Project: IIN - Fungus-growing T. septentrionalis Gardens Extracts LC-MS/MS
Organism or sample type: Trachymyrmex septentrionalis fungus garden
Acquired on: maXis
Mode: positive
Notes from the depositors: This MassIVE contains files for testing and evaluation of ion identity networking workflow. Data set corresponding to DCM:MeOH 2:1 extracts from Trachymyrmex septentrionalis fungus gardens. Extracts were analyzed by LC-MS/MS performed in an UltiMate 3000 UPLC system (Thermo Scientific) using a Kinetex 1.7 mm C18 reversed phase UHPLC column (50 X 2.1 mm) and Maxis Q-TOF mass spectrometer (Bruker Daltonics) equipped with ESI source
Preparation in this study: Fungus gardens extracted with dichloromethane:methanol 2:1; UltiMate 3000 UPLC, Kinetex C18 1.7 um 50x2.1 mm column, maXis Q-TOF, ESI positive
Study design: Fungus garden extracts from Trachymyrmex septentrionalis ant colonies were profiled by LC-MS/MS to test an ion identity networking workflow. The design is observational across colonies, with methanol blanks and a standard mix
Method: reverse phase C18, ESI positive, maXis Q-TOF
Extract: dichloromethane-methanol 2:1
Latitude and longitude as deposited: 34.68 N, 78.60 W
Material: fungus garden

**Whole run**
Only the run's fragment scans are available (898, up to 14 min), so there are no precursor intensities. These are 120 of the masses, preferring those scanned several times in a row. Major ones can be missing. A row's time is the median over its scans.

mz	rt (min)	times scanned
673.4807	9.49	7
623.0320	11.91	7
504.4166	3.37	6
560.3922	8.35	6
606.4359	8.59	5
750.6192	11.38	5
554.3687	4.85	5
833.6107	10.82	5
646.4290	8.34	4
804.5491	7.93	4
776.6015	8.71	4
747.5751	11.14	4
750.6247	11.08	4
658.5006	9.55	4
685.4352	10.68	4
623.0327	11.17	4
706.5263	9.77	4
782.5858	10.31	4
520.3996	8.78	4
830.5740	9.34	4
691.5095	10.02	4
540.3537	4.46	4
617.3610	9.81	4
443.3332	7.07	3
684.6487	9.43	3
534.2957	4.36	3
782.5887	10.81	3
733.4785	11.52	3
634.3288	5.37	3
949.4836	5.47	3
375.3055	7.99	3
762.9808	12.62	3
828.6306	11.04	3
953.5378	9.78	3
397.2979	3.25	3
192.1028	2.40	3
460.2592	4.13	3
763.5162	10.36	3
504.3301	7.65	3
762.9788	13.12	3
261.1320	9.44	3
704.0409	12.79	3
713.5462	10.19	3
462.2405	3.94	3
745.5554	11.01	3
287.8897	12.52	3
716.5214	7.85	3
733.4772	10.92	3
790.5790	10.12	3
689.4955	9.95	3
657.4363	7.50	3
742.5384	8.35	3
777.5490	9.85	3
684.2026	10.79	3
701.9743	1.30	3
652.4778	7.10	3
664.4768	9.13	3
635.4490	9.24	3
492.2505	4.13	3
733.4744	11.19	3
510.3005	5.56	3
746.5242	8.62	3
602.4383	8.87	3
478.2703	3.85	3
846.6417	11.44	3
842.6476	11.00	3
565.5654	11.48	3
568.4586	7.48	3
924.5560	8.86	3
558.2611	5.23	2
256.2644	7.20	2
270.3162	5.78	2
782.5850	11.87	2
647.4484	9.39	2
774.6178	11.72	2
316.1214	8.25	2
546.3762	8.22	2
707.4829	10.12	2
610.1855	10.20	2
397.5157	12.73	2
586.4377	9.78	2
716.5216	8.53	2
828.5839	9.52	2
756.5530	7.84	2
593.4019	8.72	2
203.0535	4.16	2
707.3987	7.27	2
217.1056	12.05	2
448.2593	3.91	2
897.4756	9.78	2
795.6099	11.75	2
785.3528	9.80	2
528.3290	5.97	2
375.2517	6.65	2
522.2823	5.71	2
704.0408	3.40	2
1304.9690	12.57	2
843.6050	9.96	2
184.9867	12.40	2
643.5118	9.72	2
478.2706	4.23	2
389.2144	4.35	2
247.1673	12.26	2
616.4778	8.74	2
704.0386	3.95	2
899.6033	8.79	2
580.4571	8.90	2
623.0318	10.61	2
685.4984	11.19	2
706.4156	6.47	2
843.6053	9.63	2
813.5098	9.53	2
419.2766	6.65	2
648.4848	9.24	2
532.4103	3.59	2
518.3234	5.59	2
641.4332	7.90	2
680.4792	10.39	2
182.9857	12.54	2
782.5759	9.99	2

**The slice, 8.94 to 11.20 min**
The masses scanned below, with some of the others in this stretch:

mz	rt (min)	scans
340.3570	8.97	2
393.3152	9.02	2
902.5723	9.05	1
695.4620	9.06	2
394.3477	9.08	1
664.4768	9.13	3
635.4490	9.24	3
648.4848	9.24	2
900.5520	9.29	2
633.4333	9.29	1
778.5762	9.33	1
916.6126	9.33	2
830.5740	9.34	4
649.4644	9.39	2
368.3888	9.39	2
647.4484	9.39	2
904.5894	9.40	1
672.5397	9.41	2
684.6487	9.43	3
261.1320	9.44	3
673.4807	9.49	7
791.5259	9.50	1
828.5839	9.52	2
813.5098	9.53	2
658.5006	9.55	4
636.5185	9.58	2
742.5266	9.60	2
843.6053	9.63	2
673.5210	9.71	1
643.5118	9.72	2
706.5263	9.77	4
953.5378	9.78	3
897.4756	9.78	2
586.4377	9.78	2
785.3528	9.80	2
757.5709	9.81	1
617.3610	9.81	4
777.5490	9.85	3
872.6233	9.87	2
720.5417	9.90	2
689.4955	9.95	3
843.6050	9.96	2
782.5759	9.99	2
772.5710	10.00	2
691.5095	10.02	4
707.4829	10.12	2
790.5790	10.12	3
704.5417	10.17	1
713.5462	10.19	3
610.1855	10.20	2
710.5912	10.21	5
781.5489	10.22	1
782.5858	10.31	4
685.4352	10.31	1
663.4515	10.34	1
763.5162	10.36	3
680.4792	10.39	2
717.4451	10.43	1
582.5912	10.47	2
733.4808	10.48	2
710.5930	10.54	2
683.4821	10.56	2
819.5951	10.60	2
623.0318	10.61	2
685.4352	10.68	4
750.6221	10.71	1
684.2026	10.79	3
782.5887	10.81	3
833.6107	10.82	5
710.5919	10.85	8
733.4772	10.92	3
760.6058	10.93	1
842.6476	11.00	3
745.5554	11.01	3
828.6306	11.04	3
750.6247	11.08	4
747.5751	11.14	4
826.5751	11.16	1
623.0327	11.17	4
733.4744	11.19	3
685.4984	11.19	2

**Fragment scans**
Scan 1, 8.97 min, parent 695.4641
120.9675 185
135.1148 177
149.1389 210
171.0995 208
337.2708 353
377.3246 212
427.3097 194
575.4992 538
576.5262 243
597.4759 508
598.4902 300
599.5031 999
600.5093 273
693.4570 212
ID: Tentatively the lipid PA 34:2 (C37H69O8P, [M+Na]+). Another ion of the same compound would help confirm this. (p = 0.65).
Peak formulas, by exact mass:
599.5031 = C37H68NaO4+ (loss of HO4P)
575.4992 = C35H68NaO4+ (loss of C2HO4P)
377.3246 = C21H45O5+
171.0995 = C7H16NaO3+
120.9675 = C2H2O4P+

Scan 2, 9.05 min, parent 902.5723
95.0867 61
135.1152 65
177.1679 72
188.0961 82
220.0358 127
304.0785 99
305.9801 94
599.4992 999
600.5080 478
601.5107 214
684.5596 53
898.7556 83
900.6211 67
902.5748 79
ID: Ion formula probably C47H85NO13P+. (p = 0.66).
Peak formulas, by exact mass:
902.5748 = precursor
600.5080 = C35H71NO4P+
304.0785 = C8H19NO9P+
220.0358 = C7H11NO5P+
95.0867 = C7H11+

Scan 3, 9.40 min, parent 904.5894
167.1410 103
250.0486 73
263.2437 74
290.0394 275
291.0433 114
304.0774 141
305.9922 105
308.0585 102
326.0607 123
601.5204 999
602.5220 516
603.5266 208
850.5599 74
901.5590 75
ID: Ion C47H87NO13P+, likely [M+H]+ of C47H86NO13P; structure open. (p = 0.89). Class: Glycerophospholipids.
Candidates for C47H86NO13P [M+H]+, with the chance of each:
CCCCCC=CCC=CCCCCCCCC(=O)OC(COC(=O)CCCCCCCC=CCCCCCCCC)COP(=O)(O)OCCNCC1(O)OCC(O)C(O)C1O (in silico) 10%
something else 90%
Peak formulas, by exact mass:
850.5599 = C47H81NO10P+ (loss of 3 H2O)
602.5220 = C35H73NO4P+
601.5204 = C39H69O4+

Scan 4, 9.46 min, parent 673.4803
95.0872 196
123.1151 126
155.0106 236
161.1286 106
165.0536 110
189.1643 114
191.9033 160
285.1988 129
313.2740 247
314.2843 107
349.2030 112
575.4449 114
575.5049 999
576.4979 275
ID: Ion C37H70O8P+, likely [M+H]+ of C37H69O8P; structure open. (p = 0.74).
Peak formulas, by exact mass:
575.5049 = C37H67O4+ (loss of H3PO4)
575.4449 = C32H64O6P+ (loss of C5H6O2)
349.2030 = C20H29O5+
313.2740 = C19H37O3+
189.1643 = C14H21+
165.0536 = C9H9O3+
155.0106 = C3H8O5P+

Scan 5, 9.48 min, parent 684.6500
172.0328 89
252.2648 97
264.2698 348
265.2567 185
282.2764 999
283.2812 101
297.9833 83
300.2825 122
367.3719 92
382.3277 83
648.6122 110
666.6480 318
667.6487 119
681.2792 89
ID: Composition C42H86NO5+; not identified further.

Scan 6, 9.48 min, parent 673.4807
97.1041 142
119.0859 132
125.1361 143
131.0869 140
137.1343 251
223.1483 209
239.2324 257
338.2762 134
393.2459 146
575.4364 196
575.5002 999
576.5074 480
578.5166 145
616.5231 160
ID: Ion C37H70O8P+, likely [M+H]+ of C37H69O8P; structure open.

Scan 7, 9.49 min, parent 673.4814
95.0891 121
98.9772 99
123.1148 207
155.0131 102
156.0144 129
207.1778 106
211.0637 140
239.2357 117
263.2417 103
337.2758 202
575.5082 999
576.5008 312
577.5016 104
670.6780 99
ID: Composition C37H70O8P+; not identified further.

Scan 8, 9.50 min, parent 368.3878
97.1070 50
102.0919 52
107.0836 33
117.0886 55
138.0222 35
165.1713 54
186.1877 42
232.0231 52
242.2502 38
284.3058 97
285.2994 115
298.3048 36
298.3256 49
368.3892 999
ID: Ion formula probably C24H50NO+.

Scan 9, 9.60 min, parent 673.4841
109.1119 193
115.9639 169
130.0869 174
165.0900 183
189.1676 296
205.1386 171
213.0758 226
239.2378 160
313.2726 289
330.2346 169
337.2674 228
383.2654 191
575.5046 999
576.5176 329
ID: Ion formula probably C37H70O8P+. This scan alone may not settle the call.

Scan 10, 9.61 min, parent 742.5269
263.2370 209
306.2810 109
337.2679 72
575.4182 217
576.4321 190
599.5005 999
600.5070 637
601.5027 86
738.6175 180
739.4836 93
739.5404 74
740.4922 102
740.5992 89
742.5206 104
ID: Ranked ion formulas (unconfirmed): C44H72NO8+, score 0.17.

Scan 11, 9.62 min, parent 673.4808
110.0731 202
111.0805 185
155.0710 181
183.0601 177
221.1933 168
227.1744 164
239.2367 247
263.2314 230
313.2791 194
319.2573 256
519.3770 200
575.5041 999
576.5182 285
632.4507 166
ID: Ion C37H70O8P+, likely [M+H]+ of C37H69O8P; structure open. (p = 0.74).
Peak formulas, by exact mass:
575.5041 = C37H67O4+ (loss of H3PO4)
519.3770 = C28H56O6P+ (loss of C9H14O2)
239.2367 = C16H31O+
155.0710 = C8H11O3+
111.0805 = C7H11O+

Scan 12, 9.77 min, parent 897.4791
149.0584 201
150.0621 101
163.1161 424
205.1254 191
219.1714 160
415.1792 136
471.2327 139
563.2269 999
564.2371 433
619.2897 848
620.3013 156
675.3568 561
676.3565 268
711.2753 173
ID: Ion formula probably C53H69O12+. (p = 0.57).
Candidates for C53H68O12 [M+H]+, with the chance of each:
CC(C)(C)c1cc(CCC(=O)OCC(COC(=O)CCc2ccc(O)cc2)(COC(=O)CCc2ccc(O)cc2)COC(=O)CCc2cc(C(C)(C)C)c(O)c(C(C)(C)C)c2)ccc1O (in silico) 14%
something else 86%
Peak formulas, by exact mass:
711.2753 = C41H43O11+ (loss of C12H26O)
675.3568 = C40H51O9+
619.2897 = C36H43O9+
563.2269 = C32H35O9+
471.2327 = C34H31O2+
415.1792 = C16H31O12+
149.0584 = C9H9O2+

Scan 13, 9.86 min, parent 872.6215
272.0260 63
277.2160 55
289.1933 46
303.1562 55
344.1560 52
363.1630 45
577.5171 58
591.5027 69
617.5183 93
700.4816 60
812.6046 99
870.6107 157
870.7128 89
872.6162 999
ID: Precursor loses C2H4O2 to 812.6046.

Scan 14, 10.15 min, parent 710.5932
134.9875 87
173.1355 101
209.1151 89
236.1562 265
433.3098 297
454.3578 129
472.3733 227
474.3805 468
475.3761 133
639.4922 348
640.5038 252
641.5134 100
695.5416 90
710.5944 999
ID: Ion formula probably C42H80NO7+.

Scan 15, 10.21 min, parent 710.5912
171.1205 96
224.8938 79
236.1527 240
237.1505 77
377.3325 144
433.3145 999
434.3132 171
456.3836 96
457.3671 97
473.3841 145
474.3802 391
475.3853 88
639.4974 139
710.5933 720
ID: Ion formula probably C42H80NO7+. (p = 0.74).
Peak formulas, by exact mass:
710.5933 = precursor
474.3802 = C26H52NO6+
473.3841 = C27H53O6+
434.3132 = C22H44NO7+
433.3145 = C23H45O7+

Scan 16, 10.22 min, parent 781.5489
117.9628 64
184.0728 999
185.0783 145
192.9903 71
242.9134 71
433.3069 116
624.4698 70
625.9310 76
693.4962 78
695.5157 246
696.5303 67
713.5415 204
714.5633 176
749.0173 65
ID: Ion formula probably C43H78N2O8P+. (p = 0.57).
Peak formulas, by exact mass:
696.5303 = C40H75NO6P+ (loss of C3H3NO2)
693.4962 = C39H70N2O6P+ (loss of C4H8O2)
192.9903 = C5H6O6P+
184.0728 = C5H15NO4P+

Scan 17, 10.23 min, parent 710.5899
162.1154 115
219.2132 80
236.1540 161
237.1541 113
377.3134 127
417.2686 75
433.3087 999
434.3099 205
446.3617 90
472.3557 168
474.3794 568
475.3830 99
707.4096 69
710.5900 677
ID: Ion formula probably C42H80NO7+. This scan alone may not settle the call.

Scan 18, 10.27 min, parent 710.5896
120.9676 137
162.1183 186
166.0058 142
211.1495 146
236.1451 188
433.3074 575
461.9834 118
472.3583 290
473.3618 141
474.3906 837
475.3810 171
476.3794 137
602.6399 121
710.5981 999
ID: Ion formula probably C42H80NO7+. This scan alone may not settle the call.

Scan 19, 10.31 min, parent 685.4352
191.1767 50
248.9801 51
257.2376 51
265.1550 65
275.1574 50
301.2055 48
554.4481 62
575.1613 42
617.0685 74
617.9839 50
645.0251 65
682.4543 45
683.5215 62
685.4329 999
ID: Composition C42H63NaO4P+; not identified further. Another ion of the same compound would help confirm this.

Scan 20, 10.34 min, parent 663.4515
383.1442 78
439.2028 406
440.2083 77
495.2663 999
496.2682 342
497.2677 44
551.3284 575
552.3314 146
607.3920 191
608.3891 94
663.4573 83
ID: Putatively Tris(2,4-di-tert-butylphenyl)phosphate (C42H63O4P, [M+H]+): CC(C)(C)c1ccc(OP(=O)(Oc2ccc(C(C)(C)C)cc2C(C)(C)C)Oc2ccc(C(C)(C)C)cc2C(C)(C)C)c(C(C)(C)C)c1. (Organic acids and derivatives > Organic phosphoric acids and derivatives).
Peak formulas, by exact mass:
663.4573 = precursor
607.3920 = C38H56O4P+ (loss of C4H8)
551.3284 = C34H48O4P+ (loss of C8H16)
495.2663 = C30H40O4P+ (loss of C12H24)
439.2028 = C26H32O4P+

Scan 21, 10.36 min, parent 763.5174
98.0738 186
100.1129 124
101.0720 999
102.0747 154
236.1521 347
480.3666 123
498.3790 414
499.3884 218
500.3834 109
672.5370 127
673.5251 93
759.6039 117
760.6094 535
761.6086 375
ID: Small ions: 101.0720 C4H9N2O+, 100.1129 C6H14N+.

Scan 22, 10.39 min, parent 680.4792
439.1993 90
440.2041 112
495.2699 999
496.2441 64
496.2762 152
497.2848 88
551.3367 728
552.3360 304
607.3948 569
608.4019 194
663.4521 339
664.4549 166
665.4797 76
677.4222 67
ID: Appears at about the same time as scan 20, and the two masses fit one molecule, C42H63O4P, as [M+H]+ there and [M+NH4]+ here. The ion is then C42H67NO4P+.

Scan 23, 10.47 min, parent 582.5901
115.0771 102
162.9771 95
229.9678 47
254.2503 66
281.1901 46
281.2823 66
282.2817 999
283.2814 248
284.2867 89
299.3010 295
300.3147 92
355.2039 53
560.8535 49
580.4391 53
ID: Ion formula probably C36H76N3O2+. This scan alone may not settle the call.

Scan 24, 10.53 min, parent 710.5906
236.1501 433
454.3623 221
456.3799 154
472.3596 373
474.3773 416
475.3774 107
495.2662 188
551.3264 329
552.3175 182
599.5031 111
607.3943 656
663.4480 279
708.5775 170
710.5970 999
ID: Ion formula probably C42H80NO7+.

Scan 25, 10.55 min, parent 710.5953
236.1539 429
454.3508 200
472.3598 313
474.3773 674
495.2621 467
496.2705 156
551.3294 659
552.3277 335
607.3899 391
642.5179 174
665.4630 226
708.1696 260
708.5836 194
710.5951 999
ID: Ion formula probably C42H80NO7+. This scan alone may not settle the call.

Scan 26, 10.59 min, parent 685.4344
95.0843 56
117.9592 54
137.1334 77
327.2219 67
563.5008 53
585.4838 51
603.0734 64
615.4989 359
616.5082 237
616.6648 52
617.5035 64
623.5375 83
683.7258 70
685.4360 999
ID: Ion formula probably C42H63NaO4P+. Another ion of the same compound would help confirm this.

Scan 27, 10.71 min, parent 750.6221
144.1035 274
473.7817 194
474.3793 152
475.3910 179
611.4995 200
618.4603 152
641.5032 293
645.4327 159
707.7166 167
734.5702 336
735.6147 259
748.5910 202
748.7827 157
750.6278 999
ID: Ion formula probably C45H84NO7+.

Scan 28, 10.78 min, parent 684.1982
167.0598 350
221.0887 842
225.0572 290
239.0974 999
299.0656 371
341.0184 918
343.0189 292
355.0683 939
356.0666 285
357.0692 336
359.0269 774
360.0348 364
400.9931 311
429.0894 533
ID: Likely siloxane background ion. This scan alone may not settle the call. (p = 0.93)

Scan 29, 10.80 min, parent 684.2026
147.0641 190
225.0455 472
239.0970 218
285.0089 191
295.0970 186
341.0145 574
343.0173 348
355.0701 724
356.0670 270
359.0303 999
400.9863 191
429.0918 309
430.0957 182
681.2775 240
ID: Likely siloxane background ion. This scan alone may not settle the call. (p = 0.93)

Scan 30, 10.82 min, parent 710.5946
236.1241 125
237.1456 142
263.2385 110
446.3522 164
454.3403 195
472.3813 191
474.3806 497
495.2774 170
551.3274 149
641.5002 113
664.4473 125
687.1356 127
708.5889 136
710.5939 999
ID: Level 3: DGTS 32:1 | C42H79NO7 | [M+H]+. Sum composition; the individual chains are not resolved.
Peak formulas, by exact mass:
710.5939 = precursor
474.3806 = C26H52NO6+
263.2385 = C18H31O+

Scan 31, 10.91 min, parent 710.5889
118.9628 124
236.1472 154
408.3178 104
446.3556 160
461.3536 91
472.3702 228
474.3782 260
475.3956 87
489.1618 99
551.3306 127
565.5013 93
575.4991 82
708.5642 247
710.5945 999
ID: Ion formula probably C42H80NO7+.

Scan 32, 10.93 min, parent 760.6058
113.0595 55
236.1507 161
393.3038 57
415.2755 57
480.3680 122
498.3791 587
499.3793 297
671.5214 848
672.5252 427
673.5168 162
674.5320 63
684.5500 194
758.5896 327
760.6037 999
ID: Lipid: DGTS 36:4 (C46H81NO7, [M+H]+).
Peak formulas, by exact mass:
760.6037 = precursor
684.5500 = C43H74NO5+ (loss of C3H8O2)
671.5214 = C42H71O6+ (loss of C4H11NO)
499.3793 = C32H51O4+
498.3791 = C28H52NO6+
480.3680 = C28H50NO5+
236.1507 = C10H22NO5+
113.0595 = C6H9O2+

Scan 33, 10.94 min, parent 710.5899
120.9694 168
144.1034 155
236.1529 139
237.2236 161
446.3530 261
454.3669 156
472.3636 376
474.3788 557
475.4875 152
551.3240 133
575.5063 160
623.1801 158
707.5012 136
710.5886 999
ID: Ion formula probably C42H80NO7+.

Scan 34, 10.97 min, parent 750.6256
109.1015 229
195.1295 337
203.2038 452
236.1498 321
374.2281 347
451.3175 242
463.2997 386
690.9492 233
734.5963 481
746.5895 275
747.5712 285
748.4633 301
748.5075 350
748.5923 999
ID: Ion formula probably C45H84NO7+. This scan alone may not settle the call.

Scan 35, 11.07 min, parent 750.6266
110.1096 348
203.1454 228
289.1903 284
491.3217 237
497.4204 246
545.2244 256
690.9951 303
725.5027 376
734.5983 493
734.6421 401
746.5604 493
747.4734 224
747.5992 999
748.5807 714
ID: Ion formula probably C45H84NO7+. This scan alone may not settle the call.

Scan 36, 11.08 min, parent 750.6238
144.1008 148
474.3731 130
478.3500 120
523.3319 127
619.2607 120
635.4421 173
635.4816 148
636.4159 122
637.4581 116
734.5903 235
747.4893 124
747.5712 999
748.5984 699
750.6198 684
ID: Ion formula probably C45H84NO7+. Some main peaks are unassigned, so the spectrum may be mixed.

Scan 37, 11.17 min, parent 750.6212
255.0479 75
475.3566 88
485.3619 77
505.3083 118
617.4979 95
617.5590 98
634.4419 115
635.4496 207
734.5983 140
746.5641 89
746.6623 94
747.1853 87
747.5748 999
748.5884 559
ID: Ion formula probably C45H84NO7+. This scan alone may not settle the call. Some main peaks are unassigned, so the spectrum may be mixed.

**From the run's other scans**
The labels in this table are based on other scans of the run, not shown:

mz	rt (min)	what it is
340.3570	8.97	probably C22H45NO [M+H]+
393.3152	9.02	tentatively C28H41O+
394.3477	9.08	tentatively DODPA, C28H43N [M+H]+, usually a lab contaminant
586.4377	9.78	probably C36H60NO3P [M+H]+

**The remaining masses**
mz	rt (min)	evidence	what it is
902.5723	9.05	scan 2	tentatively C47H85NO13P+
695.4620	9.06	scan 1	tentatively PA 34:2, C37H69O8P [M+Na]+
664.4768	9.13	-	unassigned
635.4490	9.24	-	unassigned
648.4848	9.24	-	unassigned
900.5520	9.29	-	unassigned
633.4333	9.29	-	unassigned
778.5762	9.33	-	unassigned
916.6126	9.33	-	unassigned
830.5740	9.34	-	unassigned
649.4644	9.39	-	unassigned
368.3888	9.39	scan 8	tentatively C24H50NO+
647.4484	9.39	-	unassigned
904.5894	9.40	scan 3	probably C47H86NO13P [M+H]+
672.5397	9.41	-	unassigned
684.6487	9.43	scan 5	probably C42H86NO5+
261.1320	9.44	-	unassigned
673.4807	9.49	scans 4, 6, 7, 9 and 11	probably C37H69O8P [M+H]+
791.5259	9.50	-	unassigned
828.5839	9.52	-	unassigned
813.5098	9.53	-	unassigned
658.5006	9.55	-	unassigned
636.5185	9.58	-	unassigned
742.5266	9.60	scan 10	unassigned
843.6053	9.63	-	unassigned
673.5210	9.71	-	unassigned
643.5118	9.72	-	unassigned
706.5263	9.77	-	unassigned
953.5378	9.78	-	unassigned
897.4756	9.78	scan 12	tentatively C53H69O12+
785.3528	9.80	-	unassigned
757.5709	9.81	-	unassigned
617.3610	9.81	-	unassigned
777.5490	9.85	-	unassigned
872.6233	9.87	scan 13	unassigned
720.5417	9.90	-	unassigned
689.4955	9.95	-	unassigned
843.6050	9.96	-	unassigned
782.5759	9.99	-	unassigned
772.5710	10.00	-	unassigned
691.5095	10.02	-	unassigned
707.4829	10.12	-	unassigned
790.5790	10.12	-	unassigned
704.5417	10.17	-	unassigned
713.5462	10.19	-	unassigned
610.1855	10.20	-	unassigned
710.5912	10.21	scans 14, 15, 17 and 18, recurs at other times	tentatively C42H80NO7+ (perhaps background, or a peak's tail)
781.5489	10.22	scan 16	tentatively C43H78N2O8P+
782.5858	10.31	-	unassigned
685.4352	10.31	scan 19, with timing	probably [M+Na]+ of the molecule that gives 663.4515 (putatively Tris(2,4-di-tert-butylphenyl)phosphate), usually a lab contaminant
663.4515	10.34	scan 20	putatively Tris(2,4-di-tert-butylphenyl)phosphate, C42H63O4P [M+H]+, usually a lab contaminant
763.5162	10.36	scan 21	unassigned
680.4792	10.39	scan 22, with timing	probably [M+NH4]+ of the molecule that gives 663.4515 (putatively Tris(2,4-di-tert-butylphenyl)phosphate), usually a lab contaminant
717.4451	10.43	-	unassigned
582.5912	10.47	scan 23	tentatively C36H76N3O2+
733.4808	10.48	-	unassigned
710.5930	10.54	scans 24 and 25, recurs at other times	tentatively C42H80NO7+ (perhaps background, or a peak's tail)
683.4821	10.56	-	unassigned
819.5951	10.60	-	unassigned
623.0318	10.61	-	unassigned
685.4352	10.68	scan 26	tentatively C42H63NaO4P+
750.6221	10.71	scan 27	tentatively C45H84NO7+
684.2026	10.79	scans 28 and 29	probably a siloxane background ion
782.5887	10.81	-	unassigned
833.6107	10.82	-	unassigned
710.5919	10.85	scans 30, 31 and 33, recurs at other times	DGTS 32:1, C42H79NO7 [M+H]+ (perhaps background, or a peak's tail)
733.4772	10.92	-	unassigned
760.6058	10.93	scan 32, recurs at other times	DGTS 36:4, C46H81NO7 [M+H]+ (perhaps background, or a peak's tail)
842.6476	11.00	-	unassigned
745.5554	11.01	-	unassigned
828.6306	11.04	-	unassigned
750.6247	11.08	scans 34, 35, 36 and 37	tentatively C45H84NO7+
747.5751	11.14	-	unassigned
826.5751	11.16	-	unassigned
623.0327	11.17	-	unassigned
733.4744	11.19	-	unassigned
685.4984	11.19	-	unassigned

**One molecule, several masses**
- At 10.34 min, 3 masses probably come from one molecule, putatively Tris(2,4-di-tert-butylphenyl)phosphate (C42H63O4P), usually a lab contaminant: 663.4515 [M+H]+, 685.4352 [M+Na]+ and 680.4792 [M+NH4]+.